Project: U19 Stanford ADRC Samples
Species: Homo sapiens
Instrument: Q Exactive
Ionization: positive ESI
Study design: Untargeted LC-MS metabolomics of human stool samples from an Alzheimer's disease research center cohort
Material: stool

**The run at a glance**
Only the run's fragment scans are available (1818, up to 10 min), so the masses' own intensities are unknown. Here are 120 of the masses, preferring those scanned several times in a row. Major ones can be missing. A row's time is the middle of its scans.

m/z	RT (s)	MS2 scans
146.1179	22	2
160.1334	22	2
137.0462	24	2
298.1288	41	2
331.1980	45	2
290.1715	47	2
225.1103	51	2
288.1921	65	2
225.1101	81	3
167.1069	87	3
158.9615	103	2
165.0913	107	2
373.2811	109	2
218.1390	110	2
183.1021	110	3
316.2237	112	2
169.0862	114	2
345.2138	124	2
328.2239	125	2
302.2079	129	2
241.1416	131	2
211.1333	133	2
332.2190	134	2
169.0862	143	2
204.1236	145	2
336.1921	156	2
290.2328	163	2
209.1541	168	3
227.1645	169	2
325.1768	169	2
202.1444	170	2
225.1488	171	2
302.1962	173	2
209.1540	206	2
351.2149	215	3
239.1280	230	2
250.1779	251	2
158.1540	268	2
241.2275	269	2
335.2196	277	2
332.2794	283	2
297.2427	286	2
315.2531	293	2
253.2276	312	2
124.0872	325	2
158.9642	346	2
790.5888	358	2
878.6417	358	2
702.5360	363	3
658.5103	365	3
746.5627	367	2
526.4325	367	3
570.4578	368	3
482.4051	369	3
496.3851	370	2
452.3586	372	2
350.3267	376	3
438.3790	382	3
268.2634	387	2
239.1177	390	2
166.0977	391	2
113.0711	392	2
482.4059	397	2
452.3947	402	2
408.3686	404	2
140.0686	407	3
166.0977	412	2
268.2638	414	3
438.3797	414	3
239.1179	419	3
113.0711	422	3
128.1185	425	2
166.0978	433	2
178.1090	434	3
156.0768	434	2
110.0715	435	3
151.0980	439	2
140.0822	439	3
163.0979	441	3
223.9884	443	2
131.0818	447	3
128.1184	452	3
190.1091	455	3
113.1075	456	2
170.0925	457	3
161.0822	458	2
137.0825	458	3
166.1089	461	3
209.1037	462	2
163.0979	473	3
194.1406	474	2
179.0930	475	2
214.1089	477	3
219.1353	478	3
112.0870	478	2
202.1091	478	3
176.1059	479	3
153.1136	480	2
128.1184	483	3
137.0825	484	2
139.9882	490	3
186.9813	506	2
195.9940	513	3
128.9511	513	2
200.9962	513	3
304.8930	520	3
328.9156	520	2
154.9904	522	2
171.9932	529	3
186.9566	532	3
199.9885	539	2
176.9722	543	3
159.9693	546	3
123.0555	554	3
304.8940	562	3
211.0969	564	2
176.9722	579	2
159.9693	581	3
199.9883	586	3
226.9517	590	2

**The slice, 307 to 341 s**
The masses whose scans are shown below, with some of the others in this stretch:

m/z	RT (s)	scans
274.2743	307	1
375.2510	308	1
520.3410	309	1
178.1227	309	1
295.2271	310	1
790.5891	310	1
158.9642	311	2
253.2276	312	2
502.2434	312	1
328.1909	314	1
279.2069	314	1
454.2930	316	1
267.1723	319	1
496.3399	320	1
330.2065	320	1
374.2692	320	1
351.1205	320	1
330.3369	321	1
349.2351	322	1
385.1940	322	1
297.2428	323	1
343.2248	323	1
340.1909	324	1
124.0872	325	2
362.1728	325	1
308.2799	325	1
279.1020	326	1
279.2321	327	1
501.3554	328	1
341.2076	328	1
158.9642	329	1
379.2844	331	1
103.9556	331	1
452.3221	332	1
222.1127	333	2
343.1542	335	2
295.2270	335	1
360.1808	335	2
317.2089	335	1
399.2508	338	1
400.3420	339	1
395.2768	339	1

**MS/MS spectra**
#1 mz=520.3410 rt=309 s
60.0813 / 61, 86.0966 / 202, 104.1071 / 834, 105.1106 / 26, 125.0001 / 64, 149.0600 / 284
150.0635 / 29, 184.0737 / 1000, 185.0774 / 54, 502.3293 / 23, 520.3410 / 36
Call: Level 3: LPC 18:2 | C26H50NO7P | [M+H]+.
Peak formulas, by exact mass: 60.0813 C3H10N+; 86.0966 C5H12N+; 104.1071 C5H14NO+; 125.0001 C2H6O4P+; 149.0600 C9H9O2+; 184.0737 C5H15NO4P+; 520.3410 C26H51NO7P+ precursor

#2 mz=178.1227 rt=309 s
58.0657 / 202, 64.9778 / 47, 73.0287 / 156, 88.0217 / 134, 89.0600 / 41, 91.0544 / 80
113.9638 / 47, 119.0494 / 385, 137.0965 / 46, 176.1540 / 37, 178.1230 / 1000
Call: Ion formula C11H16NO+; adduct and structure open.
Peak formulas, by exact mass: 58.0657 C3H8N+; 91.0544 C7H7+ loss of C4H9NO; 119.0494 C8H7O+ loss of C3H9N; 137.0965 C9H13O+ loss of C2H3N; 178.1230 C11H16NO+ precursor
Chance of each structure for C11H16NO [M]+: 0.26 trimethyl(phenacyl)azanium, C[N+](C)(C)CC(=O)c1ccccc1; 0.20 (2-formylphenyl)methyl-trimethylazanium, C[N+](C)(C)Cc1ccccc1C=O; 0.13 (3-formylphenyl)methyl-trimethylazanium, C[N+](C)(C)Cc1cccc(C=O)c1; 0.12 [(E)-2-(4-hydroxyphenyl)ethenyl]-trimethylazanium, C[N+](C)(C)C=Cc1ccc(O)cc1; 0.05 (4-formylphenyl)methyl-trimethylazanium, C[N+](C)(C)Cc1ccc(C=O)cc1; 0.24 none of these

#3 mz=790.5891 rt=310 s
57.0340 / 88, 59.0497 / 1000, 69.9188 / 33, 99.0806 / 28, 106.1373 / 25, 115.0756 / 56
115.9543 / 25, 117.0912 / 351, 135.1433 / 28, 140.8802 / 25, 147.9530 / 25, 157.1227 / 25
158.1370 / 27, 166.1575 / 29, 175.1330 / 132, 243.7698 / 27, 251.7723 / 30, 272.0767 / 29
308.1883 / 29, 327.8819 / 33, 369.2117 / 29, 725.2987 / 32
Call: Likely CC(O)COC(C)COC(C)COC(C)COC(C)COC(C)COC(C)COC(C)COC(C)COC(C)COC(C)COC(C)COC(C)CO (C39H80O14, [M+NH4]+). Class: Organooxygen compounds.
Peak formulas, by exact mass: 57.0340 C3H5O+; 59.0497 C3H7O+; 115.0756 C6H11O2+; 117.0912 C6H13O2+; 175.1330 C9H19O3+
Chance of each structure for C39H80O14 [M+NH4]+: 0.75 CC(O)COC(C)COC(C)COC(C)COC(C)COC(C)COC(C)COC(C)COC(C)COC(C)COC(C)COC(C)COC(C)CO; 0.25 none of these

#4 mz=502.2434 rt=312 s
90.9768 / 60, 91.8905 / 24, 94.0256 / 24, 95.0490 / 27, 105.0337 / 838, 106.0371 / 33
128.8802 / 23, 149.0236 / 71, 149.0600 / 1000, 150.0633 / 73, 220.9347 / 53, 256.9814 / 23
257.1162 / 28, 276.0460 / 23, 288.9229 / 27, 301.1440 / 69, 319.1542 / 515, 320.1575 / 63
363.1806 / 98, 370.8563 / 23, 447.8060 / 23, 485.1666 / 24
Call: Likely formula C27H32O8 ([M+NH4]+, ion C27H36NO8+).
Peak formulas, by exact mass: 105.0337 C7H5O+; 149.0236 C8H5O3+; 149.0600 C9H9O2+; 301.1440 C18H21O4+; 319.1542 C18H23O5+; 363.1806 C20H27O6+
Chance of each structure for C27H32O8 [M+NH4]+: 0.17 O=C(CCCCCCCC(=O)OCCOC(=O)c1ccccc1)OCCOC(=O)c1ccccc1 (in silico); 0.83 none of these

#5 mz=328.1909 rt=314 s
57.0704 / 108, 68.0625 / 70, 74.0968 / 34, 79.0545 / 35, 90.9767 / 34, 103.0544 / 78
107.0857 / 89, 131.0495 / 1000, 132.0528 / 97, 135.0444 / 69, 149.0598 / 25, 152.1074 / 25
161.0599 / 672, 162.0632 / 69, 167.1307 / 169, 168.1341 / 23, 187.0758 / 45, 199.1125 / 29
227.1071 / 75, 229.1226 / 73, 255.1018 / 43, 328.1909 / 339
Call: Ion formula C20H26NO3+; adduct and structure open. Class: Benzodioxoles.
Peak formulas, by exact mass: 57.0704 C4H9+; 103.0544 C8H7+; 107.0857 C8H11+; 131.0495 C9H7O+; 135.0444 C8H7O2+; 161.0599 C10H9O2+; 187.0758 C12H11O2+; 227.1071 C15H15O2+; 229.1226 C15H17O2+ loss of C5H9NO; 255.1018 C16H15O3+ loss of C4H11N; 328.1909 C20H26NO3+ precursor

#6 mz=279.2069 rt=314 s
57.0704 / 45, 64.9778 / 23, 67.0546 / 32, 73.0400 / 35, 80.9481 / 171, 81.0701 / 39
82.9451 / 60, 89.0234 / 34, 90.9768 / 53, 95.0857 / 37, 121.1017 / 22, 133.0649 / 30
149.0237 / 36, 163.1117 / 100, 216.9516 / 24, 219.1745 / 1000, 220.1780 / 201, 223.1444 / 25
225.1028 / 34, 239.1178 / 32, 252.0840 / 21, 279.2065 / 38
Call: Likely formula C16H26N2O2 ([M+H]+, ion C16H27N2O2+). Class: Benzene and substituted derivatives.
Peak formulas, by exact mass: 57.0704 C4H9+; 163.1117 C11H15O+; 219.1745 C15H23O+ loss of CH4N2O; 279.2065 C16H27N2O2+ precursor

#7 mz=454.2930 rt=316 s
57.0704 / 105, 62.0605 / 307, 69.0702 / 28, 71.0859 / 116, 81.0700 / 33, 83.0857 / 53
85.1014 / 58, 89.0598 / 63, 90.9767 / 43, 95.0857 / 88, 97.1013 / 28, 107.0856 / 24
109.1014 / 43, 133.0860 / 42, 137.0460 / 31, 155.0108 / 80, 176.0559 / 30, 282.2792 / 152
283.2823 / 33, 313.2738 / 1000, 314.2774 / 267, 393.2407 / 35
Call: Level 3: LPE 16:0 | C21H44NO7P | [M+H]+.
Peak formulas, by exact mass: 57.0704 C4H9+; 62.0605 C2H8NO+; 71.0859 C5H11+; 83.0857 C6H11+; 85.1014 C6H13+; 89.0598 C4H9O2+; 95.0857 C7H11+; 109.1014 C8H13+; 133.0860 C6H13O3+; 155.0108 C3H8O5P+; 282.2792 C18H36NO+; 313.2738 C19H37O3+

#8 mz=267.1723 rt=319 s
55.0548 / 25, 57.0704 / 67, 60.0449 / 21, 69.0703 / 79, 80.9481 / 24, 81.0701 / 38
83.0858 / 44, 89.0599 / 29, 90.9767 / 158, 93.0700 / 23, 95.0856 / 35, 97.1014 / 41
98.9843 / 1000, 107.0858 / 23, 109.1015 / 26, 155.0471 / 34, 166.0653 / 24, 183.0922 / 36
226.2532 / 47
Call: [M+H]+ of C12H27O4P; best candidate, uncertain: Tributyl phosphate, CCCCOP(=O)(OCCCC)OCCCC. Class: Organic phosphoric acids and derivatives.
Peak formulas, by exact mass: 57.0704 C4H9+; 69.0703 C5H9+; 83.0858 C6H11+; 97.1014 C7H13+; 98.9843 H4O4P+
Chance of each structure for C12H27O4P [M+H]+: 0.60 Tributyl phosphate, CCCCOP(=O)(OCCCC)OCCCC; 0.06 Triisobutyl phosphate, CC(C)COP(=O)(OCC(C)C)OCC(C)C; 0.34 none of these

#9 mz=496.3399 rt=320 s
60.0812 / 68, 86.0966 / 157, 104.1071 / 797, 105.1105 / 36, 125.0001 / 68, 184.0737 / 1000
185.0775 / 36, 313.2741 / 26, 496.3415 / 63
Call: Lipid: LPC 16:0 (C24H50NO7P, [M+H]+). The spectrum gives chain length, not branching or attachment site.
Peak formulas, by exact mass: 60.0812 C3H10N+; 86.0966 C5H12N+; 104.1071 C5H14NO+; 125.0001 C2H6O4P+; 184.0737 C5H15NO4P+; 496.3415 C24H51NO7P+ precursor

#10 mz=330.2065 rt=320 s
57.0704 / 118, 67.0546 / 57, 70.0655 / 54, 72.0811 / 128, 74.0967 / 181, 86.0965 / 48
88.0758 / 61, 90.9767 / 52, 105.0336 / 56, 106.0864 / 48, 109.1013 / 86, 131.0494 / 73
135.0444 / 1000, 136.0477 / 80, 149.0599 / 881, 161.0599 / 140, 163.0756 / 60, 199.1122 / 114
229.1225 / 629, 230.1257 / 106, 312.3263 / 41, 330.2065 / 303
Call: [M+H]+ of C20H27NO3; a weak lead is Retrofractamide C, CC(C)CNC(=O)C=CCCCCC=Cc1ccc2c(c1)OCO2 or something close to it. Class: Benzodioxoles.
Peak formulas, by exact mass: 57.0704 C4H9+; 67.0546 C5H7+; 70.0655 C4H8N+; 72.0811 C4H10N+; 74.0967 C4H12N+; 86.0965 C5H12N+; 88.0758 C4H10NO+; 105.0336 C7H5O+; 106.0864 C4H12NO2+; 109.1013 C8H13+; 131.0494 C9H7O+; 135.0444 C8H7O2+; 149.0599 C9H9O2+; 161.0599 C10H9O2+; 163.0756 C10H11O2+; 199.1122 C14H15O+; 229.1225 C15H17O2+; 330.2065 C20H28NO3+ precursor
Chance of each structure for C20H27NO3 [M+H]+: 0.28 Retrofractamide C, CC(C)CNC(=O)C=CCCCCC=Cc1ccc2c(c1)OCO2; 0.06 CCC(C)NC(=O)C=CCCCCC=Cc1ccc2c(c1)OCO2 (in silico); 0.66 none of these

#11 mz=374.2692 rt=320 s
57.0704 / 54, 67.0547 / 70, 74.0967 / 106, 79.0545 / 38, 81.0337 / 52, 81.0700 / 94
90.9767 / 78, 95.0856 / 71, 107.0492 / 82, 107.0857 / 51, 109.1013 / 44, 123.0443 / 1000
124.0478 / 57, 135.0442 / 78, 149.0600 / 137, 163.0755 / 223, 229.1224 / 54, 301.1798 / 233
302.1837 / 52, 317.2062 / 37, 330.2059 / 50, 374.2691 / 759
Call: Likely formula C23H35NO3 ([M+H]+, ion C23H36NO3+). Class: Phenols.
Peak formulas, by exact mass: 57.0704 C4H9+; 67.0547 C5H7+; 74.0967 C4H12N+; 81.0337 C5H5O+; 81.0700 C6H9+; 95.0856 C7H11+; 107.0492 C7H7O+; 107.0857 C8H11+; 109.1013 C8H13+; 123.0443 C7H7O2+; 135.0442 C8H7O2+; 149.0600 C9H9O2+; 163.0755 C10H11O2+; 229.1224 C15H17O2+; 301.1798 C19H25O3+ loss of C4H11N; 330.2059 C20H28NO3+ loss of C3H8; 374.2691 C23H36NO3+ precursor
Chance of each structure for C23H35NO3 [M+H]+: 0.20 CC(C)CNC(=O)C=CC=CCCCCCCCCc1ccc(O)c(O)c1 (in silico); 0.80 none of these

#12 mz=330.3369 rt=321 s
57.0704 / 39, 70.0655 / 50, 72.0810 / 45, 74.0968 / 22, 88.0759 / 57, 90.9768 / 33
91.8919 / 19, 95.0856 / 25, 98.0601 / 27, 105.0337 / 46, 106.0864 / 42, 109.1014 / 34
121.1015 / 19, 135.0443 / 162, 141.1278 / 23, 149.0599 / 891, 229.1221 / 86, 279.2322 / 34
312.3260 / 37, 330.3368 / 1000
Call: Likely formula C20H40O2 ([M+NH4]+, ion C20H44NO2+).

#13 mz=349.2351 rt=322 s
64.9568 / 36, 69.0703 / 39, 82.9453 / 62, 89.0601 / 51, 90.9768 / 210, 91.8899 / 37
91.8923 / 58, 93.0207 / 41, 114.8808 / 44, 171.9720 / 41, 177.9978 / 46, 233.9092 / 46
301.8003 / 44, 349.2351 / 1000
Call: Fragments with one fitting formula: 89.0601 C4H9O2+, 69.0703 C5H9+. Possible markers: 89.0601 (polyethylene glycol unit). No confident formula. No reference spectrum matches.

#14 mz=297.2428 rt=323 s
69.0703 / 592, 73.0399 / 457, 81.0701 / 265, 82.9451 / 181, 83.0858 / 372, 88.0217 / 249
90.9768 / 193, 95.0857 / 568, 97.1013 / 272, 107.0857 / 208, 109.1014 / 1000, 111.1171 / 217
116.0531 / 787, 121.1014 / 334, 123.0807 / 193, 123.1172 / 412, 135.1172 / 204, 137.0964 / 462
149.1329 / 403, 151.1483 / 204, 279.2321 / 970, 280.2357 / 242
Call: Ion formula C18H33O3+; adduct and structure open.
Peak formulas, by exact mass: 69.0703 C5H9+; 81.0701 C6H9+; 83.0858 C6H11+; 95.0857 C7H11+; 97.1013 C7H13+; 107.0857 C8H11+; 109.1014 C8H13+; 111.1171 C8H15+; 121.1014 C9H13+; 123.0807 C8H11O+; 123.1172 C9H15+; 135.1172 C10H15+; 137.0964 C9H13O+; 149.1329 C11H17+; 151.1483 C11H19+; 279.2321 C18H31O2+ loss of H2O

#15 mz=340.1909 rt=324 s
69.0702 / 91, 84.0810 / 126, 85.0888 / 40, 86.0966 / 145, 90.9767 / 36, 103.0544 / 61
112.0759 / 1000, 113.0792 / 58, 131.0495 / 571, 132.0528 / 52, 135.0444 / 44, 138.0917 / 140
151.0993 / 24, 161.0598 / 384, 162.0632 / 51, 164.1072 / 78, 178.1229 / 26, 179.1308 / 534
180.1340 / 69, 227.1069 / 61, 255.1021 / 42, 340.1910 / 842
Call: Ion formula C21H26NO3+; adduct and structure open. Class: Benzodioxoles.
Peak formulas, by exact mass: 69.0702 C5H9+; 84.0810 C5H10N+; 86.0966 C5H12N+; 103.0544 C8H7+; 112.0759 C6H10NO+; 131.0495 C9H7O+; 135.0444 C8H7O2+; 138.0917 C8H12NO+; 161.0598 C10H9O2+; 164.1072 C10H14NO+; 179.1308 C11H17NO+•; 227.1069 C15H15O2+; 255.1021 C16H15O3+ loss of C5H11N; 340.1910 C21H26NO3+ precursor

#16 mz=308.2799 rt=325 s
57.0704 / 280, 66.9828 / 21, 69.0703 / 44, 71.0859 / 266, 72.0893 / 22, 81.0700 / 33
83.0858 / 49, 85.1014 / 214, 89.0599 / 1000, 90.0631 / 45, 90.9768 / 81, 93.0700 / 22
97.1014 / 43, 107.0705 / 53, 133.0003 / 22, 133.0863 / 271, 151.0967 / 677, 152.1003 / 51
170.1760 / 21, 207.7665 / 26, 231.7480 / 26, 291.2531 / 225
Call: Likely formula C16H34O4 ([M+NH4]+, ion C16H38NO4+). Class: Organooxygen compounds.
Peak formulas, by exact mass: 57.0704 C4H9+; 69.0703 C5H9+; 71.0859 C5H11+; 83.0858 C6H11+; 85.1014 C6H13+; 97.1014 C7H13+; 107.0705 C4H11O3+; 151.0967 C6H15O4+; 291.2531 C16H35O4+ loss of NH3
Chance of each structure for C16H34O4 [M+NH4]+: 0.49 2-[2-(2-decoxyethoxy)ethoxy]ethanol, CCCCCCCCCCOCCOCCOCCO; 0.14 2-[2-[2-(8-methylnonoxy)ethoxy]ethoxy]ethanol, CC(C)CCCCCCCOCCOCCOCCO; 0.06 2-[2-[2-(3-methylnonoxy)ethoxy]ethoxy]ethanol, CCCCCCC(C)CCOCCOCCOCCO; 0.04 2-[2-[2-(7-methylnonoxy)ethoxy]ethoxy]ethanol, CCC(C)CCCCCCOCCOCCOCCO; 0.27 none of these

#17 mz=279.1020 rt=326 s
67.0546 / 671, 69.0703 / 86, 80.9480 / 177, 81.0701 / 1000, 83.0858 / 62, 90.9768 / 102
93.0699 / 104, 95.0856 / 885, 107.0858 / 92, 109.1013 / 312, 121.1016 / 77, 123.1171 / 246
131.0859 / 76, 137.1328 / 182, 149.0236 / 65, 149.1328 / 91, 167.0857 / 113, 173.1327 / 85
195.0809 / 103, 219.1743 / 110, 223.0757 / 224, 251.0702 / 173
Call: Ion formula probably C18H15O3+.
Peak formulas, by exact mass: 67.0546 C5H7+; 81.0701 C6H9+; 93.0699 C7H9+; 131.0859 C10H11+; 149.0236 C8H5O3+; 167.0857 C13H11+; 195.0809 C14H11O+ loss of C4H4O2; 223.0757 C15H11O2+ loss of C3H4O; 251.0702 C16H11O3+ loss of C2H4

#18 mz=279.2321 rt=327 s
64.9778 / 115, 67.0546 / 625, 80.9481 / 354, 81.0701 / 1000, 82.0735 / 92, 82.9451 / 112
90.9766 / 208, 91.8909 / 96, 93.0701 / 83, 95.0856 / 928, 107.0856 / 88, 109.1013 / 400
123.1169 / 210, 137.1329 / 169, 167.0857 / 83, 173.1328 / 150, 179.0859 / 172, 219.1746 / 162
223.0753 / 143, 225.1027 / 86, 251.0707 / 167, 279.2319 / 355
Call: Ion formula C18H31O2+; adduct and structure open. Class: Fatty Acyls.
Peak formulas, by exact mass: 67.0546 C5H7+; 81.0701 C6H9+; 93.0701 C7H9+; 95.0856 C7H11+; 107.0856 C8H11+; 109.1013 C8H13+; 123.1169 C9H15+; 137.1329 C10H17+; 219.1746 C15H23O+ loss of C3H8O; 279.2319 C18H31O2+ precursor

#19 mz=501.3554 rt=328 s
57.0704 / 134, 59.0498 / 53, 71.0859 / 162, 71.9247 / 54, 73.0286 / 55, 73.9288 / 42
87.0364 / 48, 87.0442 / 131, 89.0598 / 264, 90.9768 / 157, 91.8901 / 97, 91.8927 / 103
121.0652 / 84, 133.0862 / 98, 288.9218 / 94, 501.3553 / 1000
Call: Likely formula C29H50O5 ([M+Na]+, ion C29H50NaO5+). Class: Prenol lipids. Another ion of the same compound would help confirm this.
Peak formulas, by exact mass: 57.0704 C4H9+; 59.0498 C3H7O+; 71.0859 C5H11+; 73.0286 C3H5O2+; 87.0442 C4H7O2+; 121.0652 C8H9O+; 501.3553 C29H50NaO5+ precursor

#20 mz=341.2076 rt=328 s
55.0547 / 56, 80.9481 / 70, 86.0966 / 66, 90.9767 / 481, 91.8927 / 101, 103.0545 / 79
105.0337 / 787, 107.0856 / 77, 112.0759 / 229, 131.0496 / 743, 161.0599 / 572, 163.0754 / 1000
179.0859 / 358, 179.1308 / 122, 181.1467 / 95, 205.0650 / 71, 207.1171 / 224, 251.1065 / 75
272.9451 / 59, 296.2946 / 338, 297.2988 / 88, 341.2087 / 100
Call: Fragments with one fitting formula: 112.0759 C6H10NO+, 107.0856 C8H11+, 103.0545 C8H7+, 86.0966 C5H12N+, 55.0547 C4H7+. No confident formula. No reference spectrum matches.

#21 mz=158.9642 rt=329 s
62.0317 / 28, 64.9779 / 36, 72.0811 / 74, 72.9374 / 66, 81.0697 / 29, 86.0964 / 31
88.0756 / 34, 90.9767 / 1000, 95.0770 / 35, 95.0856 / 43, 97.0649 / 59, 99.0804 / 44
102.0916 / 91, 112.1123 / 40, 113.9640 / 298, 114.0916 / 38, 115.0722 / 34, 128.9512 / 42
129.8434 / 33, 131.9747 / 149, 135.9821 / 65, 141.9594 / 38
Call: Likely salt cluster ion.

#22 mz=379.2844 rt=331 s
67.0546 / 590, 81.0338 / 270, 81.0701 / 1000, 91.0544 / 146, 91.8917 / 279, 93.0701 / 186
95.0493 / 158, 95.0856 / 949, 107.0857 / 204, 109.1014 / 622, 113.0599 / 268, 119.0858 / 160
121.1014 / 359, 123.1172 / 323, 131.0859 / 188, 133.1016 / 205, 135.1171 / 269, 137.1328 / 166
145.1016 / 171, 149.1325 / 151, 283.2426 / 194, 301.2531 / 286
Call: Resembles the [M+H]+ spectrum of MG 18:3 (m/z 353.2686); the precursor differs by +C2H2. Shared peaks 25, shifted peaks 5. Formula C23H38O4, [M+H]+. The formula is firmer than the structure.
Peak formulas, by exact mass: 67.0546 C5H7+; 81.0701 C6H9+; 91.0544 C7H7+; 93.0701 C7H9+; 95.0856 C7H11+; 107.0857 C8H11+; 109.1014 C8H13+; 119.0858 C9H11+; 121.1014 C9H13+; 123.1172 C9H15+; 131.0859 C10H11+; 133.1016 C10H13+; 135.1171 C10H15+; 137.1328 C10H17+; 145.1016 C11H13+; 149.1325 C11H17+

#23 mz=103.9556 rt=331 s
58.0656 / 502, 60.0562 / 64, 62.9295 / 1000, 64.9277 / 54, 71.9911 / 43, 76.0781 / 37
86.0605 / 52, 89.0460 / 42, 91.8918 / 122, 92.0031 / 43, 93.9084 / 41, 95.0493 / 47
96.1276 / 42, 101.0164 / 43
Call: No confident formula. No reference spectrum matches.

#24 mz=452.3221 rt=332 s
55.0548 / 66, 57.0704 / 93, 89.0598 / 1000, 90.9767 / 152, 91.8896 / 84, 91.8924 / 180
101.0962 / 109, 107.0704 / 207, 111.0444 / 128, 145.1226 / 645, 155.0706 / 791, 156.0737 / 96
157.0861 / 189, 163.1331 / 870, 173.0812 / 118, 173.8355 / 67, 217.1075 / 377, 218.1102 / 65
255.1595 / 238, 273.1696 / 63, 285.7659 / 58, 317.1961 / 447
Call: [M+NH4]+ of C22H42O8; best candidate, uncertain: Bis[2-(2-butoxyethoxy)ethyl] hexandioate, CCCCOCCOCCOC(=O)CCCCC(=O)OCCOCCOCCCC.
Peak formulas, by exact mass: 55.0548 C4H7+; 57.0704 C4H9+; 89.0598 C4H9O2+; 101.0962 C6H13O+; 107.0704 C4H11O3+; 111.0444 C6H7O2+; 145.1226 C8H17O2+; 155.0706 C8H11O3+; 157.0861 C8H13O3+; 163.1331 C8H19O3+; 173.0812 C8H13O4+; 217.1075 C10H17O5+
Chance of each structure for C22H42O8 [M+NH4]+: 0.69 Bis[2-(2-butoxyethoxy)ethyl] hexandioate, CCCCOCCOCCOC(=O)CCCCC(=O)OCCOCCOCCCC; 0.03 bis[2-(2-butoxyethoxy)ethyl] 2-propylpropanedioate, CCCCOCCOCCOC(=O)C(CCC)C(=O)OCCOCCOCCCC; 0.28 none of these

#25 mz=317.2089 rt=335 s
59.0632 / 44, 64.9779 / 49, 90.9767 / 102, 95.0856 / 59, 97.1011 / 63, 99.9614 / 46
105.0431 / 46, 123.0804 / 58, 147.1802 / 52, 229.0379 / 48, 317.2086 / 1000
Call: Ion formula C18H30NaO3+; adduct and structure open. Another ion of the same compound would help confirm this.

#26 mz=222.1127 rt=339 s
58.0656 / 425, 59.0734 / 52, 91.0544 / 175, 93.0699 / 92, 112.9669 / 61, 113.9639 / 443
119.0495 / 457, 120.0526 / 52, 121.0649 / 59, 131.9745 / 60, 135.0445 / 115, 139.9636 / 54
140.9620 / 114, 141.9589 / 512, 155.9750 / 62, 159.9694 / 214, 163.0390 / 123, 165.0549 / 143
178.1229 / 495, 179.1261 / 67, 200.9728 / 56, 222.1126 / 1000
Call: Ion formula probably C12H16NO3+.
Peak formulas, by exact mass: 58.0656 C3H8N+; 91.0544 C7H7+; 93.0699 C7H9+; 119.0495 C8H7O+; 121.0649 C8H9O+; 135.0445 C8H7O2+ loss of C4H9NO; 163.0390 C9H7O3+ loss of C3H9N; 165.0549 C9H9O3+ loss of C3H7N; 178.1229 C11H16NO+ loss of CO2; 222.1126 C12H16NO3+ precursor

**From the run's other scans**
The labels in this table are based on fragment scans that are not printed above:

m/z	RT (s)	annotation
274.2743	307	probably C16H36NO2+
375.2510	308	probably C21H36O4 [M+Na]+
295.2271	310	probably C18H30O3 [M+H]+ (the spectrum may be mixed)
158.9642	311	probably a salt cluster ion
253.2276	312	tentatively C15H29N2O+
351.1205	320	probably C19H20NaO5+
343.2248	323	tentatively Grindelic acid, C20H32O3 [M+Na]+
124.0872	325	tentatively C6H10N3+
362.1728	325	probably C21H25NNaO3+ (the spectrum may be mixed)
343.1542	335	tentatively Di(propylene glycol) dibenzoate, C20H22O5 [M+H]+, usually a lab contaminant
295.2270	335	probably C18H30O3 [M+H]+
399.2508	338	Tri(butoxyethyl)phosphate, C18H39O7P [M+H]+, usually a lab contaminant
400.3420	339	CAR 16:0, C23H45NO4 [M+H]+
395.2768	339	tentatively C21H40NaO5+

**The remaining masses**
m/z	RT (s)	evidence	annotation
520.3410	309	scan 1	LPC 18:2, C26H50NO7P [M+H]+
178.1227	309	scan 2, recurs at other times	C11H16NO+ (perhaps background, or a peak's tail)
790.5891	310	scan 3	likely CC(O)COC(C)COC(C)COC(C)COC(C)COC(C)COC(C)COC(C)COC(C)COC(C)COC(C)COC(C)COC(C)CO, C39H80O14 [M+NH4]+, usually a lab contaminant
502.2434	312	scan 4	probably C27H32O8 [M+NH4]+
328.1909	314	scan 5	C20H26NO3+
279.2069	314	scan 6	probably C16H26N2O2 [M+H]+
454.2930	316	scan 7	LPE 16:0, C21H44NO7P [M+H]+
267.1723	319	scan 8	tentatively Tributyl phosphate, C12H27O4P [M+H]+, usually a lab contaminant
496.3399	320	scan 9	LPC 16:0, C24H50NO7P [M+H]+
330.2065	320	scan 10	tentatively Retrofractamide C or an isomer, C20H27NO3 [M+H]+
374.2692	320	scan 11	probably C23H35NO3 [M+H]+
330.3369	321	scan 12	probably C20H40O2 [M+NH4]+
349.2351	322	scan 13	not assigned
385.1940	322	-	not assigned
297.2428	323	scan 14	C18H33O3+
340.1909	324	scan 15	C21H26NO3+
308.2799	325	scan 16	probably C16H34O4 [M+NH4]+
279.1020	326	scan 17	tentatively C18H15O3+
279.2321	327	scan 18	C18H31O2+
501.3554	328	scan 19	probably C29H50O5 [M+Na]+
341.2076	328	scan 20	not assigned
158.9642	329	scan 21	probably a salt cluster ion
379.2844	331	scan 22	probably C23H38O4 [M+H]+
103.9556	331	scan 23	not assigned
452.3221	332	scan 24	tentatively Bis[2-(2-butoxyethoxy)ethyl] hexandioate, C22H42O8 [M+NH4]+, usually a lab contaminant
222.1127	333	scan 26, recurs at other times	tentatively C12H16NO3+ (perhaps background, or a peak's tail)
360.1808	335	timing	probably [M+NH4]+ of the molecule that gives 343.1542 (tentatively Di(propylene glycol) dibenzoate), usually a lab contaminant
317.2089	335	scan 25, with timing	probably [M+Na]+ of the molecule that gives 295.2270 (C18H30O3)

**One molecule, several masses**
- At 335 s, 2 masses probably come from one molecule, tentatively Di(propylene glycol) dibenzoate (C20H22O5), usually a lab contaminant: 343.1542 [M+H]+ and 360.1808 [M+NH4]+.
- At 335 s, 2 masses probably come from one molecule, C18H30O3: 295.2270 [M+H]+ and 317.2089 [M+Na]+.